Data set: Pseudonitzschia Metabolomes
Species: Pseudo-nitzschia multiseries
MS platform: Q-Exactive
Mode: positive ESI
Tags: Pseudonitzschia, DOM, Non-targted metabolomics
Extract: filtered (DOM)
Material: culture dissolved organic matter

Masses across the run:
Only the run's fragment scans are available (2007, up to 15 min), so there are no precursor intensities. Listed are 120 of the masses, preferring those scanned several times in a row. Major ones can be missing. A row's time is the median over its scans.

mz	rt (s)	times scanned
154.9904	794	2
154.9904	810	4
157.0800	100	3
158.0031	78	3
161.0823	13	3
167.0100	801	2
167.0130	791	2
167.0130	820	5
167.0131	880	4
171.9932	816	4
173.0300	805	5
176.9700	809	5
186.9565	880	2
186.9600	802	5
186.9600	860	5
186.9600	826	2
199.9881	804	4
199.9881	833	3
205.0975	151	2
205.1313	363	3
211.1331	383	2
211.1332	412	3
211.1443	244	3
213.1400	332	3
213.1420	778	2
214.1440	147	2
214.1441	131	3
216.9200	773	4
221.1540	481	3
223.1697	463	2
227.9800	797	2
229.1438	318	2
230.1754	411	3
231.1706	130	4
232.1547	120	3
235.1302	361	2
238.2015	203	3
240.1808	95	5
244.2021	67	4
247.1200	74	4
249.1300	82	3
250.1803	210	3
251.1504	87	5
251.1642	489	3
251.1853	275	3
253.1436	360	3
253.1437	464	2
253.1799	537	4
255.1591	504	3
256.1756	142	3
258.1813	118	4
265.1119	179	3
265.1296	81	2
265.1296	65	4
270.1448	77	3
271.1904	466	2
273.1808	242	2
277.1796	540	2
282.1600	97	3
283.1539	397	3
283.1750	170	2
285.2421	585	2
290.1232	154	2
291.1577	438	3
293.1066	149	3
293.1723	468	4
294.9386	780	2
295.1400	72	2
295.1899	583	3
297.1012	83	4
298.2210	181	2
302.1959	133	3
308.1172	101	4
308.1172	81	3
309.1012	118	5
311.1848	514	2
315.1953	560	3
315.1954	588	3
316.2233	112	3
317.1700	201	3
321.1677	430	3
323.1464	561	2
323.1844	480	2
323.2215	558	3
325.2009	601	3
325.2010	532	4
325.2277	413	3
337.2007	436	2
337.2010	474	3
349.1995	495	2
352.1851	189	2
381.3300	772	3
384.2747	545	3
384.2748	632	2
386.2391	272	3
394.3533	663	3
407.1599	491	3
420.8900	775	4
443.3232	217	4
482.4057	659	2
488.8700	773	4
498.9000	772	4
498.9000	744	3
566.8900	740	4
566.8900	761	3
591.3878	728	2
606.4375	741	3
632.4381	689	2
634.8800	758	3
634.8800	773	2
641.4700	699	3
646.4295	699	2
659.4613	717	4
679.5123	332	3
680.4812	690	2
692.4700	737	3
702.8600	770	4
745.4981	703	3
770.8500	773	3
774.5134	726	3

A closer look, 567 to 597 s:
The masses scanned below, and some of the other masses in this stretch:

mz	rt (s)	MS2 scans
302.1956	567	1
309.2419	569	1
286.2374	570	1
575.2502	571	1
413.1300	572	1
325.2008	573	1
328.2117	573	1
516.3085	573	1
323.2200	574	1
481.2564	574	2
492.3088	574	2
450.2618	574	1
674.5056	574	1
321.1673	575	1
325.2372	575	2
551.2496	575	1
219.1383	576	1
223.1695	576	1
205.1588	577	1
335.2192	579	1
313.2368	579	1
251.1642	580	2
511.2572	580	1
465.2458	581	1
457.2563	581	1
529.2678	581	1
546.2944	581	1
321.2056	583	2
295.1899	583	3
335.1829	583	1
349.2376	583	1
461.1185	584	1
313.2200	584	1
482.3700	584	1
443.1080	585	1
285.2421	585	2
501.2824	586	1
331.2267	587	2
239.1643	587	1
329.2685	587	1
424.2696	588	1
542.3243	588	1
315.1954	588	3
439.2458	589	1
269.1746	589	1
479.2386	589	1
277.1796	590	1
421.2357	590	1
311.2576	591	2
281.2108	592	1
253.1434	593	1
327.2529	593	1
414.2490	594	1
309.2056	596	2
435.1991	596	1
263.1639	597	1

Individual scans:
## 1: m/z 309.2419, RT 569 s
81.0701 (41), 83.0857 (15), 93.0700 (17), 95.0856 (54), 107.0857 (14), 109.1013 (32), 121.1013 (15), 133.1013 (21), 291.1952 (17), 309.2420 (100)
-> Ion formula C19H33O3+; adduct and structure open. Estimated probability 1.00.
Peaks: m/z 81.0701 C6H9+; m/z 83.0857 C6H11+; m/z 93.0700 C7H9+; m/z 95.0856 C7H11+; m/z 107.0857 C8H11+; m/z 109.1013 C8H13+; m/z 121.1013 C9H13+; m/z 133.1013 C10H13+; m/z 309.2420 precursor

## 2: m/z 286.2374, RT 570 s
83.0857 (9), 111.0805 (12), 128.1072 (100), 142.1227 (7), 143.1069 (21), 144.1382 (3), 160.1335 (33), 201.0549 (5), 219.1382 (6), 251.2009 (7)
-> Tentatively 7-(nonanoylamino)heptanoic acid, CCCCCCCCC(=O)NCCCCCCC(=O)O (C16H31NO3, [M+H]+). Estimated probability 0.69. Class: Fatty Acyls.
Possible structures for C16H31NO3 [M+H]+ (probability): 7-(nonanoylamino)heptanoic acid, CCCCCCCCC(=O)NCCCCCCC(=O)O (0.69); 8-(octanoylamino)octanoic acid, CCCCCCCC(=O)NCCCCCCCC(=O)O (0.06); not listed (0.25)
Peaks: m/z 83.0857 C6H11+; m/z 111.0805 C7H11O+; m/z 128.1072 C7H14NO+; m/z 142.1227 C8H16NO+; m/z 143.1069 C8H15O2+; m/z 160.1335 C8H18NO2+; m/z 251.2009 C16H27O2+

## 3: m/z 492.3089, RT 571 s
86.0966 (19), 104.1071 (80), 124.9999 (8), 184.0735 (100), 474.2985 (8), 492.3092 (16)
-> Fragments are those of a lysophosphatidylcholine. Mass fits LPC 16:2, C24H46NO7P, as [M+H]+. The chain is known only by its carbons and double bonds.
Peaks: m/z 86.0966 C5H12N+; m/z 104.1071 C5H14NO+; m/z 124.9999 C2H6O4P+; m/z 184.0735 C5H15NO4P+; m/z 474.2985 C24H45NO6P+; m/z 492.3092 precursor

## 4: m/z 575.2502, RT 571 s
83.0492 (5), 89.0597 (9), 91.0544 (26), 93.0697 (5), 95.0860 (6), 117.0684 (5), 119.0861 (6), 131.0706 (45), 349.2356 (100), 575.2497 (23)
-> Likely formula C25H44O11S ([M+Na]+, ion C25H44NaO11S+). Another ion of the same compound would help confirm this. Estimated probability 0.71.
Peaks: m/z 83.0492 C5H7O+; m/z 89.0597 C4H9O2+; m/z 91.0544 C7H7+; m/z 93.0697 C7H9+; m/z 95.0860 C7H11+; m/z 119.0861 C9H11+; m/z 131.0706 C6H11O3+; m/z 349.2356 C19H34NaO4+; m/z 575.2497 precursor

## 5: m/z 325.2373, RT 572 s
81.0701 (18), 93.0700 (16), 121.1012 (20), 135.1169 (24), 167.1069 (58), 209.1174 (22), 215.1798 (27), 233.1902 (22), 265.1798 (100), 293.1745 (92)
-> Probably MG 16:3, C19H32O4, as [M+H]+. Estimated probability 0.83.
Peaks: m/z 81.0701 C6H9+; m/z 93.0700 C7H9+; m/z 121.1012 C9H13+; m/z 135.1169 C10H15+; m/z 167.1069 C10H15O2+; m/z 209.1174 C12H17O3+; m/z 215.1798 C16H23+; m/z 233.1902 C16H25O+; m/z 265.1798 C16H25O3+

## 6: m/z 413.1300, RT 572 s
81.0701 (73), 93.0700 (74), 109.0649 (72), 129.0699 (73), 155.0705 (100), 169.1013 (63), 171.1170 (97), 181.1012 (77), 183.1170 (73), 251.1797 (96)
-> By mass alone: 171.1170 C13H15+, 169.1013 C13H13+, 155.0705 C8H11O3+, 129.0699 C10H9+, 109.0649 C7H9O+, 93.0700 C7H9+, 81.0701 C6H9+. No formula scored well. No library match.

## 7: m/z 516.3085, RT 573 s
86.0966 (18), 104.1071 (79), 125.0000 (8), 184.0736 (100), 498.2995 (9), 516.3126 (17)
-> Fragments are those of a lysophosphatidylcholine. Mass fits LPC 18:4, C26H46NO7P, as [M+H]+. Double-bond position and branching are not determined.
Peaks: m/z 86.0966 C5H12N+; m/z 104.1071 C5H14NO+; m/z 125.0000 C2H6O4P+; m/z 184.0736 C5H15NO4P+; m/z 498.2995 C26H45NO6P+; m/z 516.3126 precursor

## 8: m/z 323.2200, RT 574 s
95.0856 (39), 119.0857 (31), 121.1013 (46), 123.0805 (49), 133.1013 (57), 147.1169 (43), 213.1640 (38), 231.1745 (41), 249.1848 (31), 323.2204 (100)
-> By mass alone: 147.1169 C11H15+, 133.1013 C10H13+, 123.0805 C8H11O+, 121.1013 C9H13+, 119.0857 C9H11+, 95.0856 C7H11+. Tentative formulas, best first: C17H32NaO4+, score 0.11. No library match.

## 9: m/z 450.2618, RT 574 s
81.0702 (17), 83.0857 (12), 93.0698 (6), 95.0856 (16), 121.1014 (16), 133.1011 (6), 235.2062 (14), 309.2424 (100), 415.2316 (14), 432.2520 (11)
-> Level 3: LPE 16:2 | C21H40NO7P | [M+H]+. The chain is known only by its carbons and double bonds.
Peaks: m/z 81.0702 C6H9+; m/z 83.0857 C6H11+; m/z 93.0698 C7H9+; m/z 95.0856 C7H11+; m/z 121.1014 C9H13+; m/z 133.1011 C10H13+; m/z 235.2062 C16H27O+; m/z 309.2424 C19H33O3+; m/z 432.2520 C21H39NO6P+

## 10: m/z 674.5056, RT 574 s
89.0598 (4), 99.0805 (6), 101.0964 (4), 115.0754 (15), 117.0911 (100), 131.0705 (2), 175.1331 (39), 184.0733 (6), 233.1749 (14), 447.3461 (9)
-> Likely PPG (11), CC(O)COC(C)COC(C)COC(C)COC(C)COC(C)COC(C)COC(C)COC(C)COC(C)COC(C)CO (C33H68O12, [M+NH4]+). Estimated probability 0.71. Class: Organooxygen compounds.
Possible structures for C33H68O12 [M+NH4]+ (probability): PPG (11), CC(O)COC(C)COC(C)COC(C)COC(C)COC(C)COC(C)COC(C)COC(C)COC(C)COC(C)CO (0.71); not listed (0.29)
Peaks: m/z 89.0598 C4H9O2+ from *COC(C)CO; m/z 99.0805 C6H11O+; m/z 101.0964 C6H13O+; m/z 115.0754 C6H11O2+; m/z 117.0911 C6H13O2+; m/z 175.1331 C9H19O3+; m/z 233.1749 C12H25O4+

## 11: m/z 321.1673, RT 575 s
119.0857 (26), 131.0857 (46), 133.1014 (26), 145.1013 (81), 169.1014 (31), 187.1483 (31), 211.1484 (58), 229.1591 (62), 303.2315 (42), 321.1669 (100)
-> Likely formula C16H26O5 ([M+Na]+, ion C16H26NaO5+). Estimated probability 0.74.
Peaks: m/z 119.0857 C9H11+; m/z 131.0857 C10H11+; m/z 133.1014 C10H13+; m/z 145.1013 C11H13+; m/z 169.1014 C13H13+; m/z 187.1483 C14H19+; m/z 229.1591 C16H21O+; m/z 321.1669 precursor

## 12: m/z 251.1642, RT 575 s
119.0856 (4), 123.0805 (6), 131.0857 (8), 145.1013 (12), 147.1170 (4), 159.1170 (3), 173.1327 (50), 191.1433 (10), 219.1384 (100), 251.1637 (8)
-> Likely formula C15H22O3 ([M+H]+, ion C15H23O3+). Estimated probability 0.96.
Possible structures for C15H22O3 [M+H]+ (probability): C=C1C2CCC(C)(C)C1CCC(=O)C2C(=O)OC (0.06); 3-(2-adamantyl)-2-(methoxymethyl)prop-2-enoic acid, COCC(=CC1C2CC3CC(C2)CC1C3)C(=O)O (0.04); not listed (0.90)
Peaks: m/z 123.0805 C8H11O+; m/z 131.0857 C10H11+; m/z 145.1013 C11H13+; m/z 173.1327 C13H17+; m/z 191.1433 C13H19O+; m/z 219.1384 C14H19O2+; m/z 251.1637 precursor

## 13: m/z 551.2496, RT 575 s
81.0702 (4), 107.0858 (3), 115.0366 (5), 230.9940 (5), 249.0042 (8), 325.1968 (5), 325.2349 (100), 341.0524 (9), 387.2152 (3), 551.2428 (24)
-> Probably SQMG 14:0, C23H44O11S, as [M+Na]+. Estimated probability 0.77.
Peaks: m/z 115.0366 C3H8NaO3+; m/z 230.9940 C6H8NaO6S+; m/z 325.2349 C17H34NaO4+; m/z 341.0524 C9H18NaO10S+

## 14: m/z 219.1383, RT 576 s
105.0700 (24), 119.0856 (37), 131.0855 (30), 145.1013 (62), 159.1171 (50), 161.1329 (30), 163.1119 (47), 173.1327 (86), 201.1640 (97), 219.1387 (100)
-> Ion formula C14H19O2+; adduct and structure open. Estimated probability 0.99.
Peaks: m/z 105.0700 C8H9+; m/z 119.0856 C9H11+; m/z 131.0855 C10H11+; m/z 145.1013 C11H13+; m/z 159.1171 C12H15+; m/z 161.1329 C12H17+; m/z 163.1119 C11H15O+; m/z 173.1327 C13H17+; m/z 219.1387 precursor

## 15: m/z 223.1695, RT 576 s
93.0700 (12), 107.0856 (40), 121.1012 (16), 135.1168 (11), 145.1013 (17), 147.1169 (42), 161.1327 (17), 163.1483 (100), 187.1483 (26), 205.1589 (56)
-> Ion formula C14H23O2+; adduct and structure open. Estimated probability 1.00.
Peaks: m/z 93.0700 C7H9+; m/z 107.0856 C8H11+; m/z 121.1012 C9H13+; m/z 135.1168 C10H15+; m/z 145.1013 C11H13+; m/z 147.1169 C11H15+; m/z 161.1327 C12H17+; m/z 163.1483 C12H19+; m/z 187.1483 C14H19+; m/z 205.1589 C14H21O+

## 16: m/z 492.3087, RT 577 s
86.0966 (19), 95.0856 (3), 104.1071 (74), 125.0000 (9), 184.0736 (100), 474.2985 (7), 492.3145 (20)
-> lysophosphatidylcholine; LPC 16:2; C24H46NO7P; [M+H]+.
Peaks: m/z 86.0966 C5H12N+; m/z 104.1071 C5H14NO+; m/z 125.0000 C2H6O4P+; m/z 184.0736 C5H15NO4P+; m/z 474.2985 C24H45NO6P+; m/z 492.3145 precursor

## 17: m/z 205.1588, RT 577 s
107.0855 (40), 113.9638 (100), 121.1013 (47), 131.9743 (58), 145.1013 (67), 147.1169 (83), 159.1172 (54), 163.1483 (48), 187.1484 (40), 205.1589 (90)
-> Ion formula C14H21O+; adduct and structure open. Estimated probability 1.00.
Peaks: m/z 107.0855 C8H11+; m/z 121.1013 C9H13+; m/z 145.1013 C11H13+; m/z 147.1169 C11H15+; m/z 159.1172 C12H15+; m/z 163.1483 C12H19+; m/z 187.1484 C14H19+; m/z 205.1589 precursor

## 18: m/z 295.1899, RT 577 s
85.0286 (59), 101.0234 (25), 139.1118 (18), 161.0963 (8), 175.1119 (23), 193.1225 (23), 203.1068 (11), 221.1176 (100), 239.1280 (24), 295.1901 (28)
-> Likely formula C17H26O4 ([M+H]+, ion C17H27O4+). Estimated probability 0.87.
Peaks: m/z 85.0286 C4H5O2+; m/z 101.0234 C4H5O3+; m/z 139.1118 C9H15O+; m/z 161.0963 C11H13O+; m/z 175.1119 C12H15O+; m/z 193.1225 C12H17O2+; m/z 221.1176 C13H17O3+; m/z 239.1280 C13H19O4+; m/z 295.1901 precursor

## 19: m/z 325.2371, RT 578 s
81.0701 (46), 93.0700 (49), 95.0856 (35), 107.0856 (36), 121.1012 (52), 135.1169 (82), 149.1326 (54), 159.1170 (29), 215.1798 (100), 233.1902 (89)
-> Ion formula C19H33O4+; adduct and structure open. Estimated probability 1.00.
Peaks: m/z 81.0701 C6H9+; m/z 93.0700 C7H9+; m/z 95.0856 C7H11+; m/z 107.0856 C8H11+; m/z 121.1012 C9H13+; m/z 135.1169 C10H15+; m/z 149.1326 C11H17+; m/z 159.1170 C12H15+; m/z 215.1798 C16H23+; m/z 233.1902 C16H25O+

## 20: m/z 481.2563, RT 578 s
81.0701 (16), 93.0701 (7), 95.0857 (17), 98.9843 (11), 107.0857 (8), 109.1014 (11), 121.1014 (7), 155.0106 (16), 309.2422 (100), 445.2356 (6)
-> [M+H]+ of LPG 16:2, C22H41O9P. Estimated probability 0.91.
Peaks: m/z 81.0701 C6H9+; m/z 93.0701 C7H9+; m/z 95.0857 C7H11+; m/z 98.9843 H4O4P+; m/z 107.0857 C8H11+; m/z 109.1014 C8H13+; m/z 121.1014 C9H13+; m/z 155.0106 C3H8O5P+; m/z 309.2422 C19H33O3+; m/z 445.2356 C22H38O7P+

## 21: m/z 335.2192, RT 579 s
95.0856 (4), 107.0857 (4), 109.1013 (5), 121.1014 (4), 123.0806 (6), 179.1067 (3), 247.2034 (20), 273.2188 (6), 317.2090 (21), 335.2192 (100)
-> Likely formula C18H32O4 ([M+Na]+, ion C18H32NaO4+). Estimated probability 0.79.
Peaks: m/z 95.0856 C7H11+; m/z 107.0857 C8H11+; m/z 109.1013 C8H13+; m/z 121.1014 C9H13+; m/z 123.0806 C8H11O+; m/z 179.1067 C11H15O2+; m/z 247.2034 C15H28NaO+; m/z 273.2188 C17H30NaO+; m/z 317.2090 C18H30NaO3+; m/z 335.2192 precursor

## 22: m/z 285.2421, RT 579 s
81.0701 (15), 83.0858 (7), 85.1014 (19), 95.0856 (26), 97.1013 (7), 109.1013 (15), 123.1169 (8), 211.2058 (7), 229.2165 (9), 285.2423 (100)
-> Ion formula C17H33O3+; adduct and structure open. Estimated probability 1.00.
Peaks: m/z 81.0701 C6H9+; m/z 83.0858 C6H11+; m/z 85.1014 C6H13+; m/z 95.0856 C7H11+; m/z 97.1013 C7H13+; m/z 109.1013 C8H13+; m/z 123.1169 C9H15+; m/z 211.2058 C14H27O+; m/z 229.2165 C14H29O2+; m/z 285.2423 precursor

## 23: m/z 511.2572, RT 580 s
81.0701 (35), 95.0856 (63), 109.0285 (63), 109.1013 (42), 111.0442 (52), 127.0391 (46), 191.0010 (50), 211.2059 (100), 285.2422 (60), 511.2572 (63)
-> A weak lead: SQMG 14:0, C23H44O11S, [M+H-H2O]+. Estimated probability 0.50.
Peaks: m/z 81.0701 C6H9+; m/z 95.0856 C7H11+; m/z 109.0285 C6H5O2+; m/z 109.1013 C8H13+; m/z 111.0442 C6H7O2+; m/z 127.0391 C6H7O3+; m/z 191.0010 C6H7O5S+; m/z 211.2059 C14H27O+; m/z 285.2422 C17H33O3+; m/z 511.2572 precursor

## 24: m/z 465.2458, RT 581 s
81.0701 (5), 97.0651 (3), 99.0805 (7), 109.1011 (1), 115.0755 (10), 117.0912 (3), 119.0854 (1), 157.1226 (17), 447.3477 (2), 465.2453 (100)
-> By mass alone: 157.1226 C9H17O2+, 119.0854 C9H11+, 117.0912 C6H13O2+, 115.0755 C6H11O2+, 109.1011 C8H13+, 99.0805 C6H11O+, 97.0651 C6H9O+, 81.0701 C6H9+. Tentative formulas, best first: C23H38NaO8+, score 0.13; C20H37N2O10+, score 0.11. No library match.

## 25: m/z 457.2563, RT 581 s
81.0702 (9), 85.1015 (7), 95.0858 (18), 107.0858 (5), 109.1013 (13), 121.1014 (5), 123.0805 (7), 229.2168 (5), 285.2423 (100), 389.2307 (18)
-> Probably LPG 14:0, C20H41O9P, as [M+H]+. Estimated probability 0.83.
Peaks: m/z 81.0702 C6H9+; m/z 85.1015 C6H13+; m/z 95.0858 C7H11+; m/z 107.0858 C8H11+; m/z 109.1013 C8H13+; m/z 121.1014 C9H13+; m/z 123.0805 C8H11O+; m/z 229.2168 C14H29O2+; m/z 285.2423 C17H33O3+; m/z 389.2307 C16H38O8P+

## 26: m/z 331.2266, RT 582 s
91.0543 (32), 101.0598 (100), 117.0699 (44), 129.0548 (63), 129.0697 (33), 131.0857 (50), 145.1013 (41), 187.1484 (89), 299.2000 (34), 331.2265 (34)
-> Ion formula C21H31O3+; adduct and structure open. Estimated probability 1.00.
Peaks: m/z 91.0543 C7H7+; m/z 101.0598 C5H9O2+; m/z 117.0699 C9H9+; m/z 129.0548 C6H9O3+; m/z 129.0697 C10H9+; m/z 131.0857 C10H11+; m/z 145.1013 C11H13+; m/z 187.1484 C14H19+; m/z 299.2000 C20H27O2+; m/z 331.2265 precursor

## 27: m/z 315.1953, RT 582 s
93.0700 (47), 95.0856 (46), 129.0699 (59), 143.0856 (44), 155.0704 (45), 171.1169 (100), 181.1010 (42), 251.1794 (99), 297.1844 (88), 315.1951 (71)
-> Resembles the [M+H-H2O]+ spectrum of Gitoxigenin (CC12CCC(O)CC1CCC1C2CCC2(C)C(C3=CC(=O)OC3)C(O)CC12O, m/z 373.2373); the precursor differs by -C3H6O. Ion formula C20H27O3+. The link is tentative.
Peaks: m/z 93.0700 C7H9+; m/z 95.0856 C7H11+; m/z 129.0699 C10H9+; m/z 143.0856 C11H11+; m/z 171.1169 C13H15+; m/z 181.1010 C14H13+; m/z 251.1794 C19H23+; m/z 297.1844 C20H25O2+; m/z 315.1951 precursor

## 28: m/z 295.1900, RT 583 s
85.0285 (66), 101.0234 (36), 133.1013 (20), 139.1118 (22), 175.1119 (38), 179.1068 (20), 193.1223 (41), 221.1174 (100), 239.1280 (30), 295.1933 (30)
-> Likely formula C17H26O4 ([M+H]+, ion C17H27O4+). Estimated probability 0.84.
Peaks: m/z 85.0285 C4H5O2+; m/z 101.0234 C4H5O3+; m/z 133.1013 C10H13+; m/z 139.1118 C9H15O+; m/z 175.1119 C12H15O+; m/z 179.1068 C11H15O2+; m/z 193.1223 C12H17O2+; m/z 221.1174 C13H17O3+; m/z 239.1280 C13H19O4+; m/z 295.1933 precursor

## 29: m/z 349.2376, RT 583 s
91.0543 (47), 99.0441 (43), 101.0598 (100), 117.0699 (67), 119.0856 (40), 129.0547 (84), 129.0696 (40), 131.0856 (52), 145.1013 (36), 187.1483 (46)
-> Ion formula C21H33O4+; adduct and structure open. Estimated probability 1.00.
Peaks: m/z 91.0543 C7H7+; m/z 99.0441 C5H7O2+; m/z 101.0598 C5H9O2+; m/z 117.0699 C9H9+; m/z 119.0856 C9H11+; m/z 129.0547 C6H9O3+; m/z 129.0696 C10H9+; m/z 131.0856 C10H11+; m/z 145.1013 C11H13+; m/z 187.1483 C14H19+

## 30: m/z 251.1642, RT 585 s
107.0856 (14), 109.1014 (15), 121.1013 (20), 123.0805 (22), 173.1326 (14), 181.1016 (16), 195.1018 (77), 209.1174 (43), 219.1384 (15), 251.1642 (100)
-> Likely formula C15H22O3 ([M+H]+, ion C15H23O3+). Estimated probability 0.92.
Peaks: m/z 107.0856 C8H11+; m/z 109.1014 C8H13+; m/z 121.1013 C9H13+; m/z 123.0805 C8H11O+; m/z 173.1326 C13H17+; m/z 181.1016 C14H13+; m/z 195.1018 C11H15O3+; m/z 209.1174 C12H17O3+; m/z 219.1384 C14H19O2+; m/z 251.1642 precursor

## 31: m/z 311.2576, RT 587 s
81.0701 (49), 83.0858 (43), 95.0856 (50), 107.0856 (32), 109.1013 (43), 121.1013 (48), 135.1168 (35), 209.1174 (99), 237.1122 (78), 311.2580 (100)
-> Ion formula C19H35O3+; adduct and structure open. Estimated probability 0.99.
Peaks: m/z 81.0701 C6H9+; m/z 83.0858 C6H11+; m/z 95.0856 C7H11+; m/z 107.0856 C8H11+; m/z 109.1013 C8H13+; m/z 121.1013 C9H13+; m/z 135.1168 C10H15+; m/z 311.2580 precursor

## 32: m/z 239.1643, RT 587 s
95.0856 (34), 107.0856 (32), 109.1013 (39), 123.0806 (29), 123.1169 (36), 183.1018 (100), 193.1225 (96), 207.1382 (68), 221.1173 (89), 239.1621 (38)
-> Likely formula C14H22O3 ([M+H]+, ion C14H23O3+). Estimated probability 0.85.
Possible structures for C14H22O3 [M+H]+ (probability): geranyl acetoacetate, CC(=O)CC(=O)OCC=C(C)CCC=C(C)C (0.15); methyl 2-(2-hex-2-enyl-3-oxocyclopentyl)acetate, CCCC=CCC1C(=O)CCC1CC(=O)OC (0.07); CCC=CCC1(C)C(=O)CCC1CC(=O)OC (0.06); not listed (0.72)
Peaks: m/z 95.0856 C7H11+; m/z 107.0856 C8H11+; m/z 109.1013 C8H13+; m/z 123.0806 C8H11O+; m/z 123.1169 C9H15+; m/z 183.1018 C10H15O3+; m/z 193.1225 C12H17O2+; m/z 207.1382 C13H19O2+; m/z 239.1621 precursor

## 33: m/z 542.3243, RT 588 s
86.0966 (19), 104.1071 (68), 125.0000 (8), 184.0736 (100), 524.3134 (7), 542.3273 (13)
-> Lipid: LPC 20:5 (C28H48NO7P, [M+H]+).
Peaks: m/z 86.0966 C5H12N+; m/z 104.1071 C5H14NO+; m/z 125.0000 C2H6O4P+; m/z 184.0736 C5H15NO4P+; m/z 524.3134 C28H47NO6P+; m/z 542.3273 precursor

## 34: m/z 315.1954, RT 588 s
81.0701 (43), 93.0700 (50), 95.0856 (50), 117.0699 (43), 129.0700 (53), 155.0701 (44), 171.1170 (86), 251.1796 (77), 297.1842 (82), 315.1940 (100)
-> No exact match. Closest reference: Gitoxigenin, CC12CCC(O)CC1CCC1C2CCC2(C)C(C3=CC(=O)OC3)C(O)CC12O ([M+H-H2O]+ 373.2373), shifted by -58.0419 (-C3H6O). Ion formula C20H27O3+. The scaffold is a hypothesis.
Peaks: m/z 81.0701 C6H9+; m/z 93.0700 C7H9+; m/z 95.0856 C7H11+; m/z 117.0699 C9H9+; m/z 129.0700 C10H9+; m/z 171.1170 C13H15+; m/z 251.1796 C19H23+; m/z 297.1842 C20H25O2+; m/z 315.1940 precursor

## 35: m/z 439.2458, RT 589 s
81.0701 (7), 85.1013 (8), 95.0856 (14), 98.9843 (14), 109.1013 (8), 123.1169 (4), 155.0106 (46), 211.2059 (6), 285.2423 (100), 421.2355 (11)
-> Ion formula C20H40O8P+; adduct and structure open. Estimated probability 0.97. Class: Glycerophospholipids.
Peaks: m/z 81.0701 C6H9+; m/z 85.1013 C6H13+; m/z 95.0856 C7H11+; m/z 98.9843 H4O4P+; m/z 109.1013 C8H13+; m/z 123.1169 C9H15+; m/z 155.0106 C3H8O5P+; m/z 211.2059 C14H27O+; m/z 285.2423 C17H33O3+; m/z 421.2355 C20H38O7P+

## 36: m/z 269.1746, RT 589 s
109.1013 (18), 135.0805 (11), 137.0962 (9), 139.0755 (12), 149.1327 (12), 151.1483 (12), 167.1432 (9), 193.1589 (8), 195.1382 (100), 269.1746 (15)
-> Likely formula C15H24O4 ([M+H]+, ion C15H25O4+). Estimated probability 0.91.
Peaks: m/z 109.1013 C8H13+; m/z 135.0805 C9H11O+; m/z 137.0962 C9H13O+; m/z 139.0755 C8H11O2+; m/z 149.1327 C11H17+; m/z 151.1483 C11H19+; m/z 167.1432 C11H19O+; m/z 193.1589 C13H21O+; m/z 195.1382 C12H19O2+; m/z 269.1746 precursor

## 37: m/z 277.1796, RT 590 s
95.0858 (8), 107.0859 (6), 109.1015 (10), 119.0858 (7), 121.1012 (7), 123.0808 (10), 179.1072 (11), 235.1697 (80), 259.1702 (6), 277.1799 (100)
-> Ion formula C17H25O3+; adduct and structure open. Estimated probability 0.99.
Peaks: m/z 95.0858 C7H11+; m/z 107.0859 C8H11+; m/z 109.1015 C8H13+; m/z 119.0858 C9H11+; m/z 121.1012 C9H13+; m/z 123.0808 C8H11O+; m/z 179.1072 C11H15O2+; m/z 235.1697 C15H23O2+; m/z 259.1702 C17H23O2+; m/z 277.1799 precursor

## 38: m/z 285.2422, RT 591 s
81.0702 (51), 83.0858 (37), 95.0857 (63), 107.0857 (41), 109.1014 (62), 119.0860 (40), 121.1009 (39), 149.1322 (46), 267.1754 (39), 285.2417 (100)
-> Tentative composition C17H33O3+. Estimated probability 0.83.
Peaks: m/z 81.0702 C6H9+; m/z 83.0858 C6H11+; m/z 95.0857 C7H11+; m/z 107.0857 C8H11+; m/z 109.1014 C8H13+; m/z 119.0860 C9H11+; m/z 121.1009 C9H13+; m/z 149.1322 C11H17+; m/z 285.2417 precursor

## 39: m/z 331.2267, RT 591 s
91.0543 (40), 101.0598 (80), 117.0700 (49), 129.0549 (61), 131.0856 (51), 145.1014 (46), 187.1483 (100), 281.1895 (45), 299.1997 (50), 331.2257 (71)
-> Ion formula C21H31O3+; adduct and structure open. Estimated probability 1.00.
Peaks: m/z 91.0543 C7H7+; m/z 101.0598 C5H9O2+; m/z 117.0700 C9H9+; m/z 129.0549 C6H9O3+; m/z 131.0856 C10H11+; m/z 145.1014 C11H13+; m/z 187.1483 C14H19+; m/z 281.1895 C20H25O+; m/z 331.2257 precursor

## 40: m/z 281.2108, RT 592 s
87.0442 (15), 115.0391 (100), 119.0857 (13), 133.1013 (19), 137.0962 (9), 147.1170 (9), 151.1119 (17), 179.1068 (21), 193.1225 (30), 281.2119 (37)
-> Ion formula C17H29O3+; adduct and structure open. Estimated probability 0.96.
Peaks: m/z 87.0442 C4H7O2+; m/z 115.0391 C5H7O3+; m/z 119.0857 C9H11+; m/z 133.1013 C10H13+; m/z 137.0962 C9H13O+; m/z 147.1170 C11H15+; m/z 151.1119 C10H15O+; m/z 179.1068 C11H15O2+; m/z 193.1225 C12H17O2+; m/z 281.2119 precursor

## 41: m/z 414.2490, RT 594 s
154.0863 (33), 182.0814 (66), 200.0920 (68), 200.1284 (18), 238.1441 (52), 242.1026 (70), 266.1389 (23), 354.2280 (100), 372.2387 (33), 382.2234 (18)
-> Tentative composition C21H36NO7+. Estimated probability 0.65.
Peaks: m/z 154.0863 C8H12NO2+; m/z 182.0814 C9H12NO3+; m/z 200.0920 C9H14NO4+; m/z 200.1284 C10H18NO3+; m/z 238.1441 C13H20NO3+; m/z 242.1026 C11H16NO5+; m/z 266.1389 C14H20NO4+; m/z 354.2280 C19H32NO5+; m/z 372.2387 C19H34NO6+; m/z 382.2234 C20H32NO6+

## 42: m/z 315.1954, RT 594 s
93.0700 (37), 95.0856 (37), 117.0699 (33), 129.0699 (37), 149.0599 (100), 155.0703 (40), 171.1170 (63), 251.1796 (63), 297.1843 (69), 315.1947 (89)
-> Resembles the [M+H-H2O]+ spectrum of Gitoxigenin (CC12CCC(O)CC1CCC1C2CCC2(C)C(C3=CC(=O)OC3)C(O)CC12O, m/z 373.2373); the precursor differs by -C3H6O. That gives C20H27O3+. The scaffold is a hypothesis.
Peaks: m/z 93.0700 C7H9+; m/z 95.0856 C7H11+; m/z 117.0699 C9H9+; m/z 129.0699 C10H9+; m/z 171.1170 C13H15+; m/z 251.1796 C19H23+; m/z 297.1843 C20H25O2+; m/z 315.1947 precursor

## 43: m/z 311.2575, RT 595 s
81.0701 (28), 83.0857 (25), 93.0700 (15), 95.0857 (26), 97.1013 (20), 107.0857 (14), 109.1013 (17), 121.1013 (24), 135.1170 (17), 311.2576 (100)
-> Ion formula C19H35O3+; adduct and structure open. Estimated probability 1.00. Class: Glycerolipids.
Peaks: m/z 81.0701 C6H9+; m/z 83.0857 C6H11+; m/z 93.0700 C7H9+; m/z 95.0857 C7H11+; m/z 97.1013 C7H13+; m/z 107.0857 C8H11+; m/z 109.1013 C8H13+; m/z 121.1013 C9H13+; m/z 135.1170 C10H15+; m/z 311.2576 precursor

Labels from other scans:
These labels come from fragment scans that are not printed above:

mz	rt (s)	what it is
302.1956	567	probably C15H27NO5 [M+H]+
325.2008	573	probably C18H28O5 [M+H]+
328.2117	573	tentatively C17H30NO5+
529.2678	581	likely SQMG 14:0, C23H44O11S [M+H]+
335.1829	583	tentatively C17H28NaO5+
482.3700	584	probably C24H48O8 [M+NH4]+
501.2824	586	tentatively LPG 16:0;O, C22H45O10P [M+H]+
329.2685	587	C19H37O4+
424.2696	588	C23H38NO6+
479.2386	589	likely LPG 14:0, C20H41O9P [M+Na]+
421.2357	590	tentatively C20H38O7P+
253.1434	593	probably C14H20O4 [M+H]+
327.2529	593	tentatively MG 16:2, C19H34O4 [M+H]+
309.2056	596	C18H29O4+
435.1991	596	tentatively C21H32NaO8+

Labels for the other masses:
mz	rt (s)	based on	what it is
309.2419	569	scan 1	C19H33O3+
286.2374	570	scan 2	tentatively 7-(nonanoylamino)heptanoic acid, C16H31NO3 [M+H]+
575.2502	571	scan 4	probably C25H44O11S [M+Na]+
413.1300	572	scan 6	unlabelled
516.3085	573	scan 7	LPC 18:4, C26H46NO7P [M+H]+
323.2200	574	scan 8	unlabelled
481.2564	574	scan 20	LPG 16:2, C22H41O9P [M+H]+
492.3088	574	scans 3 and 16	LPC 16:2, C24H46NO7P [M+H]+
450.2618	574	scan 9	LPE 16:2, C21H40NO7P [M+H]+
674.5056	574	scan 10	likely PPG (11), C33H68O12 [M+NH4]+, usually a lab contaminant
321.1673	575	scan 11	probably C16H26O5 [M+Na]+
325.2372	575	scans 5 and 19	likely MG 16:3, C19H32O4 [M+H]+
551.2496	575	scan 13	likely SQMG 14:0, C23H44O11S [M+Na]+
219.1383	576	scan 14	C14H19O2+
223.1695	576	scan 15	C14H23O2+
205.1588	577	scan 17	C14H21O+
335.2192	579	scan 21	probably C18H32O4 [M+Na]+
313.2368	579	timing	probably [M+H]+ of the molecule that gives 335.2192 (C18H32O4)
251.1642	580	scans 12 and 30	probably C15H22O3 [M+H]+
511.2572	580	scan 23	tentatively SQMG 14:0, C23H44O11S [M+H-H2O]+
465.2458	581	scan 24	unlabelled
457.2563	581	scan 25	likely LPG 14:0, C20H41O9P [M+H]+
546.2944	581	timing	probably [M+NH4]+ of the molecule that gives 529.2678 (likely SQMG 14:0)
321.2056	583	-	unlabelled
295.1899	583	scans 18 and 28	probably C17H26O4 [M+H]+
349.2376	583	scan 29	C21H33O4+
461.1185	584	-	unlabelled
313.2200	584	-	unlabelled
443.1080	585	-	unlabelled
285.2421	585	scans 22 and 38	C17H33O3+
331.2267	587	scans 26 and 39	C21H31O3+
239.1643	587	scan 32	probably C14H22O3 [M+H]+
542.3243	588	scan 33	LPC 20:5, C28H48NO7P [M+H]+
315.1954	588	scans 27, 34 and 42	C20H27O3+
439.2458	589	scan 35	C20H40O8P+
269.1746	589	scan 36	probably C15H24O4 [M+H]+
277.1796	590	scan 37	C17H25O3+
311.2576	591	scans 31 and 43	C19H35O3+
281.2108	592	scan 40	C17H29O3+
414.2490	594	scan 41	tentatively C21H36NO7+
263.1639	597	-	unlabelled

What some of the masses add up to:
- At 579 s, 2 masses probably come from one molecule, C18H32O4: 335.2192 [M+Na]+ and 313.2368 [M+H]+.
- At 581 s, 2 masses probably come from one molecule, likely SQMG 14:0 (C23H44O11S): 529.2678 [M+H]+ and 546.2944 [M+NH4]+.